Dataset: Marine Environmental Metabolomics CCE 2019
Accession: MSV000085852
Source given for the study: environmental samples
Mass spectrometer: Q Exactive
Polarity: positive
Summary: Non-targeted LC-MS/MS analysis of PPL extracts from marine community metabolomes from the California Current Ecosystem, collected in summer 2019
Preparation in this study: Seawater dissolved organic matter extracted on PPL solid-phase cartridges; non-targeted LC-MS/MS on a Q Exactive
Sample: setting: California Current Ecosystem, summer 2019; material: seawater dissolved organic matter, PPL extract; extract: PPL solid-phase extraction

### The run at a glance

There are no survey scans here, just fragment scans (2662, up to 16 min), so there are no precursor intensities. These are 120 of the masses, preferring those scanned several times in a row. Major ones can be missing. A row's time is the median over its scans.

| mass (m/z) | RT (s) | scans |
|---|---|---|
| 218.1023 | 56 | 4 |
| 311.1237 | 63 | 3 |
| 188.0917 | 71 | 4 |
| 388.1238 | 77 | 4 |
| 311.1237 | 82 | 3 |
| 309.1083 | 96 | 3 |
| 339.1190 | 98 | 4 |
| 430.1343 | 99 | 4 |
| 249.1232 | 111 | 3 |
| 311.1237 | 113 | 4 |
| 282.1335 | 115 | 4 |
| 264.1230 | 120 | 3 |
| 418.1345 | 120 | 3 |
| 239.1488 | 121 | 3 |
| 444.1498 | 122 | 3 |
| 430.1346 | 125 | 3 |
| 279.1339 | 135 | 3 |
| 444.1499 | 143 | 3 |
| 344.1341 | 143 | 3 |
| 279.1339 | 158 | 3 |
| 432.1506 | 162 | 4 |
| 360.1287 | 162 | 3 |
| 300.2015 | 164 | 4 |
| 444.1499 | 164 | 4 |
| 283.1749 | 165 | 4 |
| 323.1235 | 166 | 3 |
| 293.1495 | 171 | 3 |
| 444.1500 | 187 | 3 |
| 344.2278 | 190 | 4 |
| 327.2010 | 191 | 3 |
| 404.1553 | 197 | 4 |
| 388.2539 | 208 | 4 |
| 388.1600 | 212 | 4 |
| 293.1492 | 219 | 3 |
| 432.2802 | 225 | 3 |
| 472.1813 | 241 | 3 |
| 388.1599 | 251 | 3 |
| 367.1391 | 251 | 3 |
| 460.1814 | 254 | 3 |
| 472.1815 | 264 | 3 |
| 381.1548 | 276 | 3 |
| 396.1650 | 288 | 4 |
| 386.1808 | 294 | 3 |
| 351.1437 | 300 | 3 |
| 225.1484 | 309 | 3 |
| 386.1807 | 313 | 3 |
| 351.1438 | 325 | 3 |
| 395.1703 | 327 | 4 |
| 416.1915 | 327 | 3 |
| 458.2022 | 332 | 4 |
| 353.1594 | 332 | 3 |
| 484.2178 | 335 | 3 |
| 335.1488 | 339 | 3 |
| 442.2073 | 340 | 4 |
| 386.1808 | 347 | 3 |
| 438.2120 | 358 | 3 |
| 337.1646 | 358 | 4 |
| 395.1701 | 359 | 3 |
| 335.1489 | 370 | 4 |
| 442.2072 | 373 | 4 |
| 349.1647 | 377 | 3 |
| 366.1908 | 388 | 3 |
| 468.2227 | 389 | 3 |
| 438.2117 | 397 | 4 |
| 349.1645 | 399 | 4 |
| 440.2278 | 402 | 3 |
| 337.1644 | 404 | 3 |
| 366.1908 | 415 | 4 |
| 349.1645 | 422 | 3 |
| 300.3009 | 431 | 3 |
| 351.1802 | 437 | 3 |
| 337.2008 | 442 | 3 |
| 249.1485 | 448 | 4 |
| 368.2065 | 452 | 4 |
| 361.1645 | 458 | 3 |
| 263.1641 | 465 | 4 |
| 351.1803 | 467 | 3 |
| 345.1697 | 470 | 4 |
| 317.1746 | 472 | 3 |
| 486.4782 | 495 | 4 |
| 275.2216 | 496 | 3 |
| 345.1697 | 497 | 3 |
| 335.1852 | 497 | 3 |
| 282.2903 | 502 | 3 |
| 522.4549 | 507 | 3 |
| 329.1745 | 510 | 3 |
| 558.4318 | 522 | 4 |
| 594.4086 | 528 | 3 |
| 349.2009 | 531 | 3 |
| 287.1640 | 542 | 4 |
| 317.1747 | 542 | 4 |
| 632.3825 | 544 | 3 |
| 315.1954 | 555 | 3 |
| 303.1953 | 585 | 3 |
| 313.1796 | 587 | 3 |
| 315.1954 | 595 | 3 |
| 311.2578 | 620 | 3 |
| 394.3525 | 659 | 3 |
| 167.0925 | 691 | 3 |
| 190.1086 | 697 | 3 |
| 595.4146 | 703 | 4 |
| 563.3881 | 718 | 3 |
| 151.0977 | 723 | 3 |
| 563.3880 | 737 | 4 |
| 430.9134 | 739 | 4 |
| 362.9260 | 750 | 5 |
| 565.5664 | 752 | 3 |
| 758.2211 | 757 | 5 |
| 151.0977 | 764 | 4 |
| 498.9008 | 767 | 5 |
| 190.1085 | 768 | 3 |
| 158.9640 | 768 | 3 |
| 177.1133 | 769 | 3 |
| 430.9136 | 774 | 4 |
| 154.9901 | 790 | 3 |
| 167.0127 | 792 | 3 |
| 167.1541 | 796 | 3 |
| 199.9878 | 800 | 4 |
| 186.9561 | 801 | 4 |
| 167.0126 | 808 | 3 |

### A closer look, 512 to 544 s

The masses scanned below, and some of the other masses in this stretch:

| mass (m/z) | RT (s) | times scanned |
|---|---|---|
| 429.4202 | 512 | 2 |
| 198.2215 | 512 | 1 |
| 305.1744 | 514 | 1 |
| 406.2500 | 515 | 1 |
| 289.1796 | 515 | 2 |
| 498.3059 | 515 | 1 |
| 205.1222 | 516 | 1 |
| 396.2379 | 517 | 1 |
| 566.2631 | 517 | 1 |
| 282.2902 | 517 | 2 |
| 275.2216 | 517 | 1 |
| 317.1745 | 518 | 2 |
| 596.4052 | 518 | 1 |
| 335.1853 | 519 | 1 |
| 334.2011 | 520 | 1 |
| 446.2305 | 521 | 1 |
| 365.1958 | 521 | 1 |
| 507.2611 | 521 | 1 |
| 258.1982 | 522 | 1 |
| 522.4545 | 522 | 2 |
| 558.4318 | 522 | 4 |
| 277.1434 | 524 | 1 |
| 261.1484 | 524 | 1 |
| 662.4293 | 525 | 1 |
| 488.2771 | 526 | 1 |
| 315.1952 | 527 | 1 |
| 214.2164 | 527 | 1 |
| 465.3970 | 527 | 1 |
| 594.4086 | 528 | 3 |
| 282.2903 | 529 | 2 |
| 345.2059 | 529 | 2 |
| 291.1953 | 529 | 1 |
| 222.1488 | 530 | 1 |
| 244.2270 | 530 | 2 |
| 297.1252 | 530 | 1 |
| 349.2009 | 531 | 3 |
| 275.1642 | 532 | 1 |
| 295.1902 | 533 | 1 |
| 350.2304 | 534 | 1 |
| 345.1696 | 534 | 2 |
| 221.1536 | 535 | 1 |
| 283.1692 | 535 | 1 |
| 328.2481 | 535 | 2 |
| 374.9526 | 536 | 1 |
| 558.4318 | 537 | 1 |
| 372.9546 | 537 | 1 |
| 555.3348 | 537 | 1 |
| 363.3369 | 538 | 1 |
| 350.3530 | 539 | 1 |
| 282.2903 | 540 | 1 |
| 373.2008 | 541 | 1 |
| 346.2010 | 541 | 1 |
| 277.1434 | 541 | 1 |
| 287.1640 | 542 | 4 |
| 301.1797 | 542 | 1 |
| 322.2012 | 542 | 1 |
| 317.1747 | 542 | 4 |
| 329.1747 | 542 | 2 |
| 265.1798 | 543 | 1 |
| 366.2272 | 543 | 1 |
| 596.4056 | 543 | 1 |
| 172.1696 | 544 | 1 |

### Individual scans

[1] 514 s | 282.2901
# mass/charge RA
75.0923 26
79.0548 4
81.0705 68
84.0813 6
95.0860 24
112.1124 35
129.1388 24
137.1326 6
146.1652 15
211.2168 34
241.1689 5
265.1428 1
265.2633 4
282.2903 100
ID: Ion C17H36N3+, likely [M+H]+ of C17H35N3; structure open. Estimated probability 0.99.
Peak formulas, by exact mass: m/z 282.2903 precursor; m/z 211.2168 C13H27N2+ loss of C4H9N; m/z 146.1652 C7H20N3+ loss of C10H16; m/z 137.1326 C10H17+ loss of C7H19N3; m/z 129.1388 C7H17N2+ loss of C10H19N; m/z 112.1124 C7H14N+ loss of C10H22N2; m/z 95.0860 C7H11+ loss of C10H25N3; m/z 84.0813 C5H10N+ loss of C12H26N2; m/z 81.0705 C6H9+; m/z 79.0548 C6H7+; m/z 75.0923 C3H11N2+
Possible structures for C17H35N3 [M+H]+ (probability): CC(C)=CCCC(C)=CCNCCCNCCCCN (in silico), p=8%; CC(C)=CCCC(C)=CCNCCCCNCCCN (in silico), p=6%; none of these, p=86%

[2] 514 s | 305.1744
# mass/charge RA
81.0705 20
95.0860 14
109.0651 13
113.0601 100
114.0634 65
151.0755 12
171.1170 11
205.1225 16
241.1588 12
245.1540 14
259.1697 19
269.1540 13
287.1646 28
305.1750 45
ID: Ion formula C18H25O4+; adduct and structure open. Estimated probability 0.99.
Peak formulas, by exact mass: m/z 305.1750 precursor; m/z 287.1646 C18H23O3+ loss of H2O; m/z 269.1540 C18H21O2+ loss of 2 H2O; m/z 259.1697 C17H23O2+ loss of CH2O2; m/z 245.1540 C16H21O2+ loss of C2H4O2; m/z 241.1588 C17H21O+ loss of CH2O2 + H2O; m/z 205.1225 C13H17O2+ loss of C5H8O2; m/z 171.1170 C13H15+ loss of C5H10O4; m/z 151.0755 C9H11O2+ loss of C9H14O2; m/z 113.0601 C6H9O2+ loss of C12H16O2; m/z 109.0651 C7H9O+ loss of C11H16O3; m/z 95.0860 C7H11+; m/z 81.0705 C6H9+

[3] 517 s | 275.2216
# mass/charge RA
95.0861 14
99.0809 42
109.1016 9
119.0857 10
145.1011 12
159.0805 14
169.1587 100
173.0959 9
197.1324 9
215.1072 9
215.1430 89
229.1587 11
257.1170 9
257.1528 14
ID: Ion C15H31O4+, likely [M+H]+ of C15H30O4; structure open. Estimated probability 0.89.
Peak formulas, by exact mass: m/z 169.1587 C11H21O+ loss of C4H10O3; m/z 119.0857 C9H11+; m/z 109.1016 C8H13+; m/z 99.0809 C6H11O+ loss of C9H20O3; m/z 95.0861 C7H11+

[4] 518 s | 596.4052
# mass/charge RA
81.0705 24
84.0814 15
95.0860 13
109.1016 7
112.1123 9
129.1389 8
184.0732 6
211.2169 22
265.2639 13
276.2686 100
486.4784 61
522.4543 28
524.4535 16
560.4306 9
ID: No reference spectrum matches. No confident formula. Fragments with one fitting formula: 129.1389 C7H17N2+, 112.1123 C7H14N+, 109.1016 C8H13+, 95.0860 C7H11+, 84.0814 C5H10N+, 81.0705 C6H9+.

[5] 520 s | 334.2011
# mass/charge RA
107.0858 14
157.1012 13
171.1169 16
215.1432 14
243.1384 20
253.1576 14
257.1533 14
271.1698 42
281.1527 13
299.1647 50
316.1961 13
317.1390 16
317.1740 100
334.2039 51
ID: Ion C19H28NO4+, likely [M+NH4]+ of C19H24O4; structure open. Estimated probability 0.91.
Peak formulas, by exact mass: m/z 334.2039 precursor; m/z 299.1647 C19H23O3+ loss of H2O + NH3; m/z 271.1698 C18H23O2+ loss of CH5NO2; m/z 243.1384 C16H19O2+ loss of C3H9NO2; m/z 215.1432 C15H19O+ loss of C4H9NO3; m/z 171.1169 C13H15+ loss of C6H13NO4; m/z 157.1012 C12H13+ loss of C7H15NO4; m/z 107.0858 C8H11+

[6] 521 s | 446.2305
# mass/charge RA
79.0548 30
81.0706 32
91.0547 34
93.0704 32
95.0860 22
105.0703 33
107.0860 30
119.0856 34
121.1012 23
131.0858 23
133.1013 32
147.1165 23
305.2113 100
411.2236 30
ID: Lipid: LPE 16:4 (C21H36NO7P, [M+H]+).
Peak formulas, by exact mass: m/z 305.2113 C19H29O3+ loss of C2H8NO4P; m/z 147.1165 C11H15+; m/z 131.0858 C10H11+; m/z 119.0856 C9H11+; m/z 107.0860 C8H11+; m/z 105.0703 C8H9+; m/z 95.0860 C7H11+; m/z 93.0704 C7H9+; m/z 91.0547 C7H7+; m/z 81.0706 C6H9+; m/z 79.0548 C6H7+

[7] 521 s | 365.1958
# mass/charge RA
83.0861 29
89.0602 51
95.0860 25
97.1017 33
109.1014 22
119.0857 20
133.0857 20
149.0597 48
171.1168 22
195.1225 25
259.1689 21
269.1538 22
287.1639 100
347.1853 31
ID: Ion C20H29O6+, likely [M+H]+ of C20H28O6; structure open. Estimated probability 0.91.
Peak formulas, by exact mass: m/z 269.1538 C18H21O2+; m/z 195.1225 C8H19O5+ loss of C12H10O; m/z 171.1168 C13H15+ loss of C7H14O6; m/z 149.0597 C9H9O2+; m/z 119.0857 C9H11+; m/z 109.1014 C8H13+; m/z 97.1017 C7H13+; m/z 95.0860 C7H11+; m/z 89.0602 C4H9O2+; m/z 83.0861 C6H11+
Possible structures for C20H28O6 [M+H]+ (probability): CC(=O)OC1CCC(C)(C)C2(O)C(O)C3C(=O)C4=C(CC3CC12)OCC4, p=9%; COC(=O)C1(C)CCCC2(C)C1CCC1(O)OC12CCC1=CCOC1=O, p=4%; none of these, p=87%

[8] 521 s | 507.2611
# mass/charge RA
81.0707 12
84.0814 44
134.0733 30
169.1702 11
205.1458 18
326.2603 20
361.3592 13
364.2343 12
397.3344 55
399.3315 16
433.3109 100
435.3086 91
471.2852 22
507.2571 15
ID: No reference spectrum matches. No confident formula. Neutral losses: HCl to 471.2852. Fragments with one fitting formula: 169.1702 C10H21N2+, 84.0814 C5H10N+. Often a marker: 84.0814 (lysine or pipecolate immonium); isomers are possible.

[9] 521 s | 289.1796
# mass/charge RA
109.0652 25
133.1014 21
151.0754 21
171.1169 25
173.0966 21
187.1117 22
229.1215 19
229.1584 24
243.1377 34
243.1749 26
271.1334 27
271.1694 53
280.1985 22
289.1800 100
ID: Ion formula C18H25O3+; adduct and structure open. Estimated probability 1.00.
Peak formulas, by exact mass: m/z 289.1800 precursor; m/z 271.1694 C18H23O2+ loss of H2O; m/z 243.1749 C17H23O+ loss of CH2O2; m/z 187.1117 C13H15O+ loss of C5H10O2; m/z 173.0966 C12H13O+ loss of C6H12O2; m/z 171.1169 C13H15+ loss of C5H10O3; m/z 151.0754 C9H11O2+ loss of C9H14O; m/z 109.0652 C7H9O+ loss of C11H16O2

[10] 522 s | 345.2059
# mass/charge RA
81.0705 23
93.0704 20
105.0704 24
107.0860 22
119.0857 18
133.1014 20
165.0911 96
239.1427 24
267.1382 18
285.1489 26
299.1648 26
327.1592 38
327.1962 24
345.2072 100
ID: Ion formula C21H29O4+; adduct and structure open. Estimated probability 1.00.
Peak formulas, by exact mass: m/z 345.2072 precursor; m/z 327.1962 C21H27O3+ loss of H2O; m/z 299.1648 C19H23O3+ loss of C2H6O; m/z 285.1489 C18H21O3+ loss of C3H8O; m/z 267.1382 C18H19O2+; m/z 165.0911 C10H13O2+ loss of C11H16O2; m/z 119.0857 C9H11+; m/z 107.0860 C8H11+; m/z 105.0704 C8H9+; m/z 93.0704 C7H9+; m/z 81.0705 C6H9+

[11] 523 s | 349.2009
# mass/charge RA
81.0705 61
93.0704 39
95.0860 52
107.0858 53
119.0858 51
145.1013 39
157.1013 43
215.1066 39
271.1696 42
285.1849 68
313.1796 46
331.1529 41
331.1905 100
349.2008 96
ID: Ion C20H29O5+, likely [M+H]+ of C20H28O5; structure open. Estimated probability 0.88.
Peak formulas, by exact mass: m/z 349.2008 precursor; m/z 331.1905 C20H27O4+ loss of H2O; m/z 285.1849 C19H25O2+ loss of CH2O2 + H2O; m/z 271.1696 C18H23O2+ loss of C2H6O3; m/z 215.1066 C14H15O2+ loss of C6H14O3; m/z 157.1013 C12H13+ loss of C8H16O5; m/z 119.0858 C9H11+; m/z 107.0858 C8H11+; m/z 95.0860 C7H11+; m/z 93.0704 C7H9+; m/z 81.0705 C6H9+

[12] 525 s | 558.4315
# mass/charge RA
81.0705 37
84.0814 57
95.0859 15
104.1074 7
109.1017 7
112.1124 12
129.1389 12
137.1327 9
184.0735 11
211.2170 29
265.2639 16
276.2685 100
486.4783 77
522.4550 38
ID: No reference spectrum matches. No confident formula. Fragments with one fitting formula: 137.1327 C10H17+, 129.1389 C7H17N2+, 112.1124 C7H14N+, 109.1017 C8H13+, 104.1074 C5H14NO+, 95.0859 C7H11+, 84.0814 C5H10N+, 81.0705 C6H9+. Often a marker: 84.0814 (lysine or pipecolate immonium); isomers are possible.

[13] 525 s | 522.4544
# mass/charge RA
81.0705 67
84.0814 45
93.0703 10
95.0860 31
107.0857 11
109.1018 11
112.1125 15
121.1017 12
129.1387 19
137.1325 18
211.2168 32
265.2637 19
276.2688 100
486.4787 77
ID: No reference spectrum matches. No confident formula. Neutral losses: HCl to 486.4787. Fragments with one fitting formula: 137.1325 C10H17+, 129.1387 C7H17N2+, 112.1125 C7H14N+, 109.1018 C8H13+, 107.0857 C8H11+, 95.0860 C7H11+, 93.0703 C7H9+, 84.0814 C5H10N+, 81.0705 C6H9+. Often a marker: 84.0814 (lysine or pipecolate immonium); isomers are possible.

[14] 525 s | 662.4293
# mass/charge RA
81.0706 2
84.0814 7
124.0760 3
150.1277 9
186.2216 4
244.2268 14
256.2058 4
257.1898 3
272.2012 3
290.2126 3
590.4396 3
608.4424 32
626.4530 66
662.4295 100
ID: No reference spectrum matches. No confident formula. Fragments with one fitting formula: 150.1277 C10H16N+, 84.0814 C5H10N+.

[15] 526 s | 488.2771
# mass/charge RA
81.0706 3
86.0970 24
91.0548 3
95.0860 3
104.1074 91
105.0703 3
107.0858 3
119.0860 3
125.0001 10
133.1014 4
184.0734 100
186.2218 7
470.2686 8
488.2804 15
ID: Fragments are those of a lysophosphatidylcholine. Mass fits LPC 16:4, C24H42NO7P, as [M+H]+. The chain is known only by its carbons and double bonds.
Peak formulas, by exact mass: m/z 488.2804 precursor; m/z 470.2686 C24H41NO6P+ loss of H2O; m/z 186.2218 C12H28N+; m/z 184.0734 C5H15NO4P+; m/z 125.0001 C2H6O4P+; m/z 104.1074 C5H14NO+; m/z 86.0970 C5H12N+

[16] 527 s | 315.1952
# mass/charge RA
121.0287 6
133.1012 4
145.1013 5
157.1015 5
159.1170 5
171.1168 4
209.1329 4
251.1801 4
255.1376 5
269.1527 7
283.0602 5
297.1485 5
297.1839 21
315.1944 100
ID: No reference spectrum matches. No confident formula. Neutral losses: CH2O2 + H2O to 251.1801. Fragments with one fitting formula: 159.1170 C12H15+, 157.1015 C12H13+.

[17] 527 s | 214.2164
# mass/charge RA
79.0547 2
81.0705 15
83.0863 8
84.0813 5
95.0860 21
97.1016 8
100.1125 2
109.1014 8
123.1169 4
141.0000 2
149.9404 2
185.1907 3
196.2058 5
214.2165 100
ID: Ion C13H28NO+, likely [M+H]+ of C13H27NO; structure open. Estimated probability 0.96.
Peak formulas, by exact mass: m/z 214.2165 precursor; m/z 196.2058 C13H26N+ loss of H2O; m/z 185.1907 C12H25O+ loss of CH3N; m/z 109.1014 C8H13+; m/z 100.1125 C6H14N+ loss of C7H14O; m/z 97.1016 C7H13+ loss of C6H15NO; m/z 95.0860 C7H11+; m/z 84.0813 C5H10N+ loss of C8H18O; m/z 83.0863 C6H11+ loss of C7H17NO; m/z 81.0705 C6H9+; m/z 79.0547 C6H7+
Possible structures for C13H27NO [M+H]+ (probability): 2-aminotridec-4-en-1-ol, CCCCCCCCC=CCC(N)CO, p=23%; 13-aminotridecan-2-one, CC(=O)CCCCCCCCCCCN, p=13%; 11-(oxiran-2-yl)undecan-1-amine, NCCCCCCCCCCCC1CO1, p=8%; none of these, p=56%

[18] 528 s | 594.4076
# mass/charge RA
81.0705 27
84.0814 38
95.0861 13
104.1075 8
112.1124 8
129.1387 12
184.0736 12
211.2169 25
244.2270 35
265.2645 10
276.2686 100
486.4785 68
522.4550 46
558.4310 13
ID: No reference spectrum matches. No confident formula. Fragments with one fitting formula: 129.1387 C7H17N2+, 112.1124 C7H14N+, 104.1075 C5H14NO+, 95.0861 C7H11+, 84.0814 C5H10N+, 81.0705 C6H9+. Often a marker: 84.0814 (lysine or pipecolate immonium); isomers are possible.

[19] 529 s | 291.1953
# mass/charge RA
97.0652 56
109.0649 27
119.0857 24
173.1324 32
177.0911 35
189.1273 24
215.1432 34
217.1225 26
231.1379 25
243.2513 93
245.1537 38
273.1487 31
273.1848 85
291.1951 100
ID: Ion formula C18H27O3+; adduct and structure open. Estimated probability 1.00.
Peak formulas, by exact mass: m/z 291.1951 precursor; m/z 273.1848 C18H25O2+ loss of H2O; m/z 245.1537 C16H21O2+ loss of C2H6O; m/z 231.1379 C15H19O2+ loss of C3H8O; m/z 217.1225 C14H17O2+ loss of C4H10O; m/z 215.1432 C15H19O+ loss of C3H8O2; m/z 189.1273 C13H17O+ loss of C5H10O2; m/z 177.0911 C11H13O2+ loss of C7H14O; m/z 173.1324 C13H17+ loss of C5H10O3; m/z 119.0857 C9H11+ loss of C9H16O3; m/z 109.0649 C7H9O+ loss of C11H18O2; m/z 97.0652 C6H9O+ loss of C12H18O2

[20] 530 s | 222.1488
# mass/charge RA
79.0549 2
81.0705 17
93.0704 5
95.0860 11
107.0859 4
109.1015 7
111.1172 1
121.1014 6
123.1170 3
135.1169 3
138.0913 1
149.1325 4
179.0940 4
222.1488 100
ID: Ion formula C13H20NO2+; adduct and structure open. Estimated probability 0.99.
Peak formulas, by exact mass: m/z 222.1488 precursor; m/z 179.0940 C10H13NO2+•; m/z 149.1325 C11H17+ loss of C2H3NO2; m/z 138.0913 C8H12NO+ loss of C5H8O; m/z 135.1169 C10H15+ loss of C3H5NO2; m/z 123.1170 C9H15+ loss of C4H5NO2; m/z 111.1172 C8H15+ loss of C5H5NO2; m/z 109.1015 C8H13+ loss of C5H7NO2; m/z 107.0859 C8H11+ loss of C5H9NO2; m/z 95.0860 C7H11+ loss of C6H9NO2; m/z 93.0704 C7H9+ loss of C6H11NO2; m/z 81.0705 C6H9+ loss of C7H11NO2; m/z 79.0549 C6H7+ loss of C7H13NO2

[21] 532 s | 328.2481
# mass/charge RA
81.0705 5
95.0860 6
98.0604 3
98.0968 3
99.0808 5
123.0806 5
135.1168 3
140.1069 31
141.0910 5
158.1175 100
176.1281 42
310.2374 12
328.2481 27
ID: Likely CC(C)CC1NC(=O)CCCCCCCC(C)OC(=O)CC1O or a close isomer (C18H33NO4, [M+H]+). Estimated probability 0.77.
Peak formulas, by exact mass: m/z 328.2481 precursor; m/z 176.1281 C8H18NO3+ loss of C10H16O; m/z 158.1175 C8H16NO2+ loss of C10H18O2; m/z 141.0910 C8H13O2+ loss of C10H21NO2; m/z 140.1069 C8H14NO+ loss of C10H20O3; m/z 123.0806 C8H11O+; m/z 99.0808 C6H11O+; m/z 95.0860 C7H11+; m/z 81.0705 C6H9+
Possible structures for C18H33NO4 [M+H]+ (probability): CC(C)CC1NC(=O)CCCCCCCC(C)OC(=O)CC1O, p=32%; none of these, p=68%

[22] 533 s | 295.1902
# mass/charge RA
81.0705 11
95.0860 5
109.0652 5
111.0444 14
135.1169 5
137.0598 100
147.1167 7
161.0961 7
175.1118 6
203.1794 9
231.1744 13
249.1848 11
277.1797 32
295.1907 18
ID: Ion C17H27O4+, likely [M+H]+ of C17H26O4; structure open. Estimated probability 0.85.
Peak formulas, by exact mass: m/z 295.1907 precursor; m/z 277.1797 C17H25O3+ loss of H2O; m/z 249.1848 C16H25O2+ loss of CH2O2; m/z 231.1744 C16H23O+ loss of CH2O2 + H2O; m/z 203.1794 C15H23+ loss of C2H4O4; m/z 175.1118 C12H15O+ loss of C5H12O3; m/z 161.0961 C11H13O+ loss of C6H14O3; m/z 147.1167 C11H15+ loss of C6H12O4; m/z 137.0598 C8H9O2+ loss of C9H18O2; m/z 135.1169 C10H15+ loss of C7H12O4; m/z 111.0444 C6H7O2+ loss of C11H20O2; m/z 109.0652 C7H9O+ loss of C10H18O3; m/z 95.0860 C7H11+; m/z 81.0705 C6H9+

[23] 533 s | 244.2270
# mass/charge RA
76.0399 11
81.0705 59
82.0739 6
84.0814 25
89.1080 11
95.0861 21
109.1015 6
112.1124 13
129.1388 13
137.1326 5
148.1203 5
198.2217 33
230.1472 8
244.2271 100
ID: Ion formula C14H30NO2+; adduct and structure open. Estimated probability 0.98.
Peak formulas, by exact mass: m/z 244.2271 precursor; m/z 198.2217 C13H28N+ loss of CH2O2; m/z 112.1124 C7H14N+ loss of C7H16O2; m/z 109.1015 C8H13+; m/z 95.0861 C7H11+; m/z 84.0814 C5H10N+ loss of C9H20O2; m/z 81.0705 C6H9+; m/z 76.0399 C2H6NO2+ loss of C12H24

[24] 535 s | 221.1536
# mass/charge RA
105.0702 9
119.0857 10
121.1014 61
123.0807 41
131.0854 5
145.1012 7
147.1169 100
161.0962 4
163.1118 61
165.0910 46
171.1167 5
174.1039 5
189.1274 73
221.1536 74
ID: Ion formula C14H21O2+; adduct and structure open. Estimated probability 1.00.
Peak formulas, by exact mass: m/z 221.1536 precursor; m/z 189.1274 C13H17O+ loss of CH4O; m/z 171.1167 C13H15+; m/z 165.0910 C10H13O2+ loss of C4H8; m/z 163.1118 C11H15O+ loss of C3H6O; m/z 161.0962 C11H13O+ loss of C3H8O; m/z 147.1169 C11H15+ loss of C3H6O2; m/z 131.0854 C10H11+ loss of C4H10O2; m/z 123.0807 C8H11O+ loss of C6H10O; m/z 119.0857 C9H11+ loss of C5H10O2; m/z 105.0702 C8H9+ loss of C6H12O2

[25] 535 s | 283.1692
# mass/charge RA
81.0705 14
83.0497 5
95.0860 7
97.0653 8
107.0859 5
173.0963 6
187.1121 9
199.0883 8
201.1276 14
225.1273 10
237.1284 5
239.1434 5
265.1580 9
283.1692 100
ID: Ion formula C19H23O2+; adduct and structure open. Estimated probability 1.00.
Peak formulas, by exact mass: m/z 283.1692 precursor; m/z 239.1434 C17H19O+ loss of C2H4O; m/z 237.1284 C17H17O+ loss of C2H6O; m/z 225.1273 C16H17O+ loss of C3H6O; m/z 201.1276 C14H17O+ loss of C5H6O; m/z 187.1121 C13H15O+ loss of C6H8O; m/z 173.0963 C12H13O+ loss of C7H10O; m/z 107.0859 C8H11+ loss of C11H12O2; m/z 97.0653 C6H9O+ loss of C13H14O; m/z 95.0860 C7H11+ loss of C12H12O2; m/z 83.0497 C5H7O+; m/z 81.0705 C6H9+

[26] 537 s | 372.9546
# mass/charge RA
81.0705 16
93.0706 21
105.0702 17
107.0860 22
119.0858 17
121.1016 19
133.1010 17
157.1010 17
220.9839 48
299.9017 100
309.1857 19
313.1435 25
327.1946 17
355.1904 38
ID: Ion C13H15Br2N2O+, likely [M+H]+ of C13H14Br2N2O; structure open. Estimated probability 0.95. Likely class: Indoles and derivatives.
Peak formulas, by exact mass: m/z 220.9839 C10H8BrN+•; m/z 157.1010 C12H13+; m/z 119.0858 C9H11+; m/z 107.0860 C8H11+; m/z 105.0702 C8H9+; m/z 93.0706 C7H9+; m/z 81.0705 C6H9+

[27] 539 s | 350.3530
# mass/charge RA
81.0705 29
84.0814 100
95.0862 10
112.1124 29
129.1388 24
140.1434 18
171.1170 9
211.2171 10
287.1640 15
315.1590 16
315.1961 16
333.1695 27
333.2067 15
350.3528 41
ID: Ion C22H44N3+, likely [M+H]+ of C22H43N3; structure open. Estimated probability 0.73.
Peak formulas, by exact mass: m/z 350.3528 precursor; m/z 211.2171 C13H27N2+ loss of C9H17N; m/z 171.1170 C13H15+; m/z 140.1434 C9H18N+; m/z 129.1388 C7H17N2+; m/z 112.1124 C7H14N+; m/z 95.0862 C7H11+; m/z 84.0814 C5H10N+; m/z 81.0705 C6H9+

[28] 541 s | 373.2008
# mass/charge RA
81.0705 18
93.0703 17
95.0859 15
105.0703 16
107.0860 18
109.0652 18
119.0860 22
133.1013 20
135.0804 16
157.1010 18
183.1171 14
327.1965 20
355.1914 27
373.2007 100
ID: Ion formula C22H29O5+; adduct and structure open. Estimated probability 1.00.
Peak formulas, by exact mass: m/z 373.2007 precursor; m/z 355.1914 C22H27O4+ loss of H2O; m/z 327.1965 C21H27O3+ loss of CH2O2; m/z 183.1171 C14H15+ loss of C8H14O5; m/z 157.1010 C12H13+; m/z 135.0804 C9H11O+; m/z 119.0860 C9H11+; m/z 109.0652 C7H9O+; m/z 107.0860 C8H11+; m/z 105.0703 C8H9+; m/z 95.0859 C7H11+; m/z 93.0703 C7H9+; m/z 81.0705 C6H9+

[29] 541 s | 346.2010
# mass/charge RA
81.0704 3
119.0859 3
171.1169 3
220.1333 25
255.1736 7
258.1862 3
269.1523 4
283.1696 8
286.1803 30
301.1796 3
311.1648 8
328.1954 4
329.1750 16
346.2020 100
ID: Ion formula C20H28NO4+; adduct and structure open. Estimated probability 1.00.
Peak formulas, by exact mass: m/z 346.2020 precursor; m/z 329.1750 C20H25O4+ loss of NH3; m/z 311.1648 C20H23O3+ loss of H2O + NH3; m/z 286.1803 C18H24NO2+ loss of C2H4O2; m/z 283.1696 C19H23O2+ loss of CH5NO2; m/z 258.1862 C17H24NO+ loss of C3H4O3; m/z 220.1333 C13H18NO2+ loss of C7H10O2; m/z 171.1169 C13H15+ loss of C7H13NO4; m/z 119.0859 C9H11+; m/z 81.0704 C6H9+

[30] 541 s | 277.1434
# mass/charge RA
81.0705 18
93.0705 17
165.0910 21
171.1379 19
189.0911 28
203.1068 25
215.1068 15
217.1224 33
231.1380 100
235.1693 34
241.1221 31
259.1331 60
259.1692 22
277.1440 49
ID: Ion formula C16H21O4+; adduct and structure open. Estimated probability 1.00.
Peak formulas, by exact mass: m/z 277.1440 precursor; m/z 259.1331 C16H19O3+ loss of H2O; m/z 241.1221 C16H17O2+ loss of 2 H2O; m/z 231.1380 C15H19O2+ loss of CH2O2; m/z 217.1224 C14H17O2+ loss of C2H4O2; m/z 215.1068 C14H15O2+ loss of C2H6O2; m/z 203.1068 C13H15O2+ loss of C3H6O2; m/z 189.0911 C12H13O2+ loss of C4H8O2; m/z 165.0910 C10H13O2+ loss of C6H8O2; m/z 93.0705 C7H9+ loss of C9H12O4; m/z 81.0705 C6H9+ loss of C10H12O4

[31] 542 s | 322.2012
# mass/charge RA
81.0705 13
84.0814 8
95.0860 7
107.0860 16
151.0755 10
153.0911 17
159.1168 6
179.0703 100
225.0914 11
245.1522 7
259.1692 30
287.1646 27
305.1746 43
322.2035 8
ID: Ion C18H28NO4+, likely [M+NH4]+ of C18H24O4; structure open. Estimated probability 0.96.
Peak formulas, by exact mass: m/z 322.2035 precursor; m/z 287.1646 C18H23O3+ loss of H2O + NH3; m/z 259.1692 C17H23O2+ loss of CH5NO2; m/z 179.0703 C10H11O3+ loss of C8H17NO; m/z 159.1168 C12H15+ loss of C6H13NO4; m/z 153.0911 C9H13O2+ loss of C9H15NO2; m/z 151.0755 C9H11O2+ loss of C9H17NO2; m/z 107.0860 C8H11+; m/z 95.0860 C7H11+; m/z 81.0705 C6H9+

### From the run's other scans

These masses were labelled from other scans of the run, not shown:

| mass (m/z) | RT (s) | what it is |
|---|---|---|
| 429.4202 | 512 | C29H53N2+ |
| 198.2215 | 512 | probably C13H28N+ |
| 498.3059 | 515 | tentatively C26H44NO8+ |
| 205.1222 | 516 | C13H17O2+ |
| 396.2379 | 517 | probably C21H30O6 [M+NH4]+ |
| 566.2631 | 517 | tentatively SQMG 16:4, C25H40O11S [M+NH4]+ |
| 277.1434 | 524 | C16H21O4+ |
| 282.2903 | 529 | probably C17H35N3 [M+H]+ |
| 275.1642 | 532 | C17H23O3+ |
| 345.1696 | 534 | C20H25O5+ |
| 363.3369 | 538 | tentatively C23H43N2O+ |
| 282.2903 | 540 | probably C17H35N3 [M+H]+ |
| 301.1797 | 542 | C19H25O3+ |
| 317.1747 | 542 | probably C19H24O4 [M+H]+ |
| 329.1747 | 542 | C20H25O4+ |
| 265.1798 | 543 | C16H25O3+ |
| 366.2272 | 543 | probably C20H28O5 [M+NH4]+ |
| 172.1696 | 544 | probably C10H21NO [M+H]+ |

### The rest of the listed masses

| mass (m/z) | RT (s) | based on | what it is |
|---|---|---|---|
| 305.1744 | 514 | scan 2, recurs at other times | C18H25O4+ (perhaps background, or a peak's tail) |
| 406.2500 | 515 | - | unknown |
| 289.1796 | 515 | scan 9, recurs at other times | C18H25O3+ (perhaps background, or a peak's tail) |
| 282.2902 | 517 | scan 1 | probably C17H35N3 [M+H]+ |
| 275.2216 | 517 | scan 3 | probably C15H30O4 [M+H]+ |
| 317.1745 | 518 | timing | probably [M+H]+ of the molecule that gives 334.2011 (C19H24O4) |
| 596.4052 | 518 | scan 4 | unknown |
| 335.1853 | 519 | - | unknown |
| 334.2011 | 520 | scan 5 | probably C19H24O4 [M+NH4]+ |
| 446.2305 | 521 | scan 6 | LPE 16:4, C21H36NO7P [M+H]+ |
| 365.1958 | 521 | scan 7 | probably C20H28O6 [M+H]+ |
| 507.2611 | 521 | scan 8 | unknown |
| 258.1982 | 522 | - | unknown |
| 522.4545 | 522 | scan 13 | unknown |
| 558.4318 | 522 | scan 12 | unknown |
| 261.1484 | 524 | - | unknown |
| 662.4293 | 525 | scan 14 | unknown |
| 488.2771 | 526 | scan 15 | LPC 16:4, C24H42NO7P [M+H]+ |
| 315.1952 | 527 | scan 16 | unknown |
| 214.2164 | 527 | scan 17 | probably C13H27NO [M+H]+ |
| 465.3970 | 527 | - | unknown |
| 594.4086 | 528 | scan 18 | unknown |
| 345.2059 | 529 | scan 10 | C21H29O4+ |
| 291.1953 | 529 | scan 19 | C18H27O3+ |
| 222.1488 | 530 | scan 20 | C13H20NO2+ |
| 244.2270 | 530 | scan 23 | C14H30NO2+ |
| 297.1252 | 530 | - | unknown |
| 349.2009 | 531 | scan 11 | probably C20H28O5 [M+H]+ |
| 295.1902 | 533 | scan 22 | probably C17H26O4 [M+H]+ |
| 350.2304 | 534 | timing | probably [M+Na]+ of the molecule that gives 328.2481 (likely CC(C)CC1NC(=O)CCCCCCCC(C)OC(=O)CC1O or an isomer) |
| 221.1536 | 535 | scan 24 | C14H21O2+ |
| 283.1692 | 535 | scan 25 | C19H23O2+ |
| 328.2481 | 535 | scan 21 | likely CC(C)CC1NC(=O)CCCCCCCC(C)OC(=O)CC1O or an isomer, C18H33NO4 [M+H]+ |
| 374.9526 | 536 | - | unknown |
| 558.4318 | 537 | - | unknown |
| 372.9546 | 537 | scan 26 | probably C13H14Br2N2O [M+H]+ |
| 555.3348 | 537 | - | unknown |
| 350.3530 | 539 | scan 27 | probably C22H43N3 [M+H]+ |
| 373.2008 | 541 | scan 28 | C22H29O5+ |
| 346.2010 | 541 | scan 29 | C20H28NO4+ |
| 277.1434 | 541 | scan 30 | C16H21O4+ |
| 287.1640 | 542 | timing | probably [M+H-H2O]+ of the molecule that gives 322.2012 (C18H24O4) |
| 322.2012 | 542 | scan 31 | probably C18H24O4 [M+NH4]+ |
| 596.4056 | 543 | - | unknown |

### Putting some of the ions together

- At 520 s, 2 masses probably come from one molecule, C19H24O4: 334.2011 [M+NH4]+ and 317.1745 [M+H]+.
- At 535 s, 2 masses probably come from one molecule, likely CC(C)CC1NC(=O)CCCCCCCC(C)OC(=O)CC1O or an isomer (C18H33NO4): 328.2481 [M+H]+ and 350.2304 [M+Na]+.
- At 542 s, 2 masses probably come from one molecule, C18H24O4: 322.2012 [M+NH4]+ and 287.1640 [M+H-H2O]+.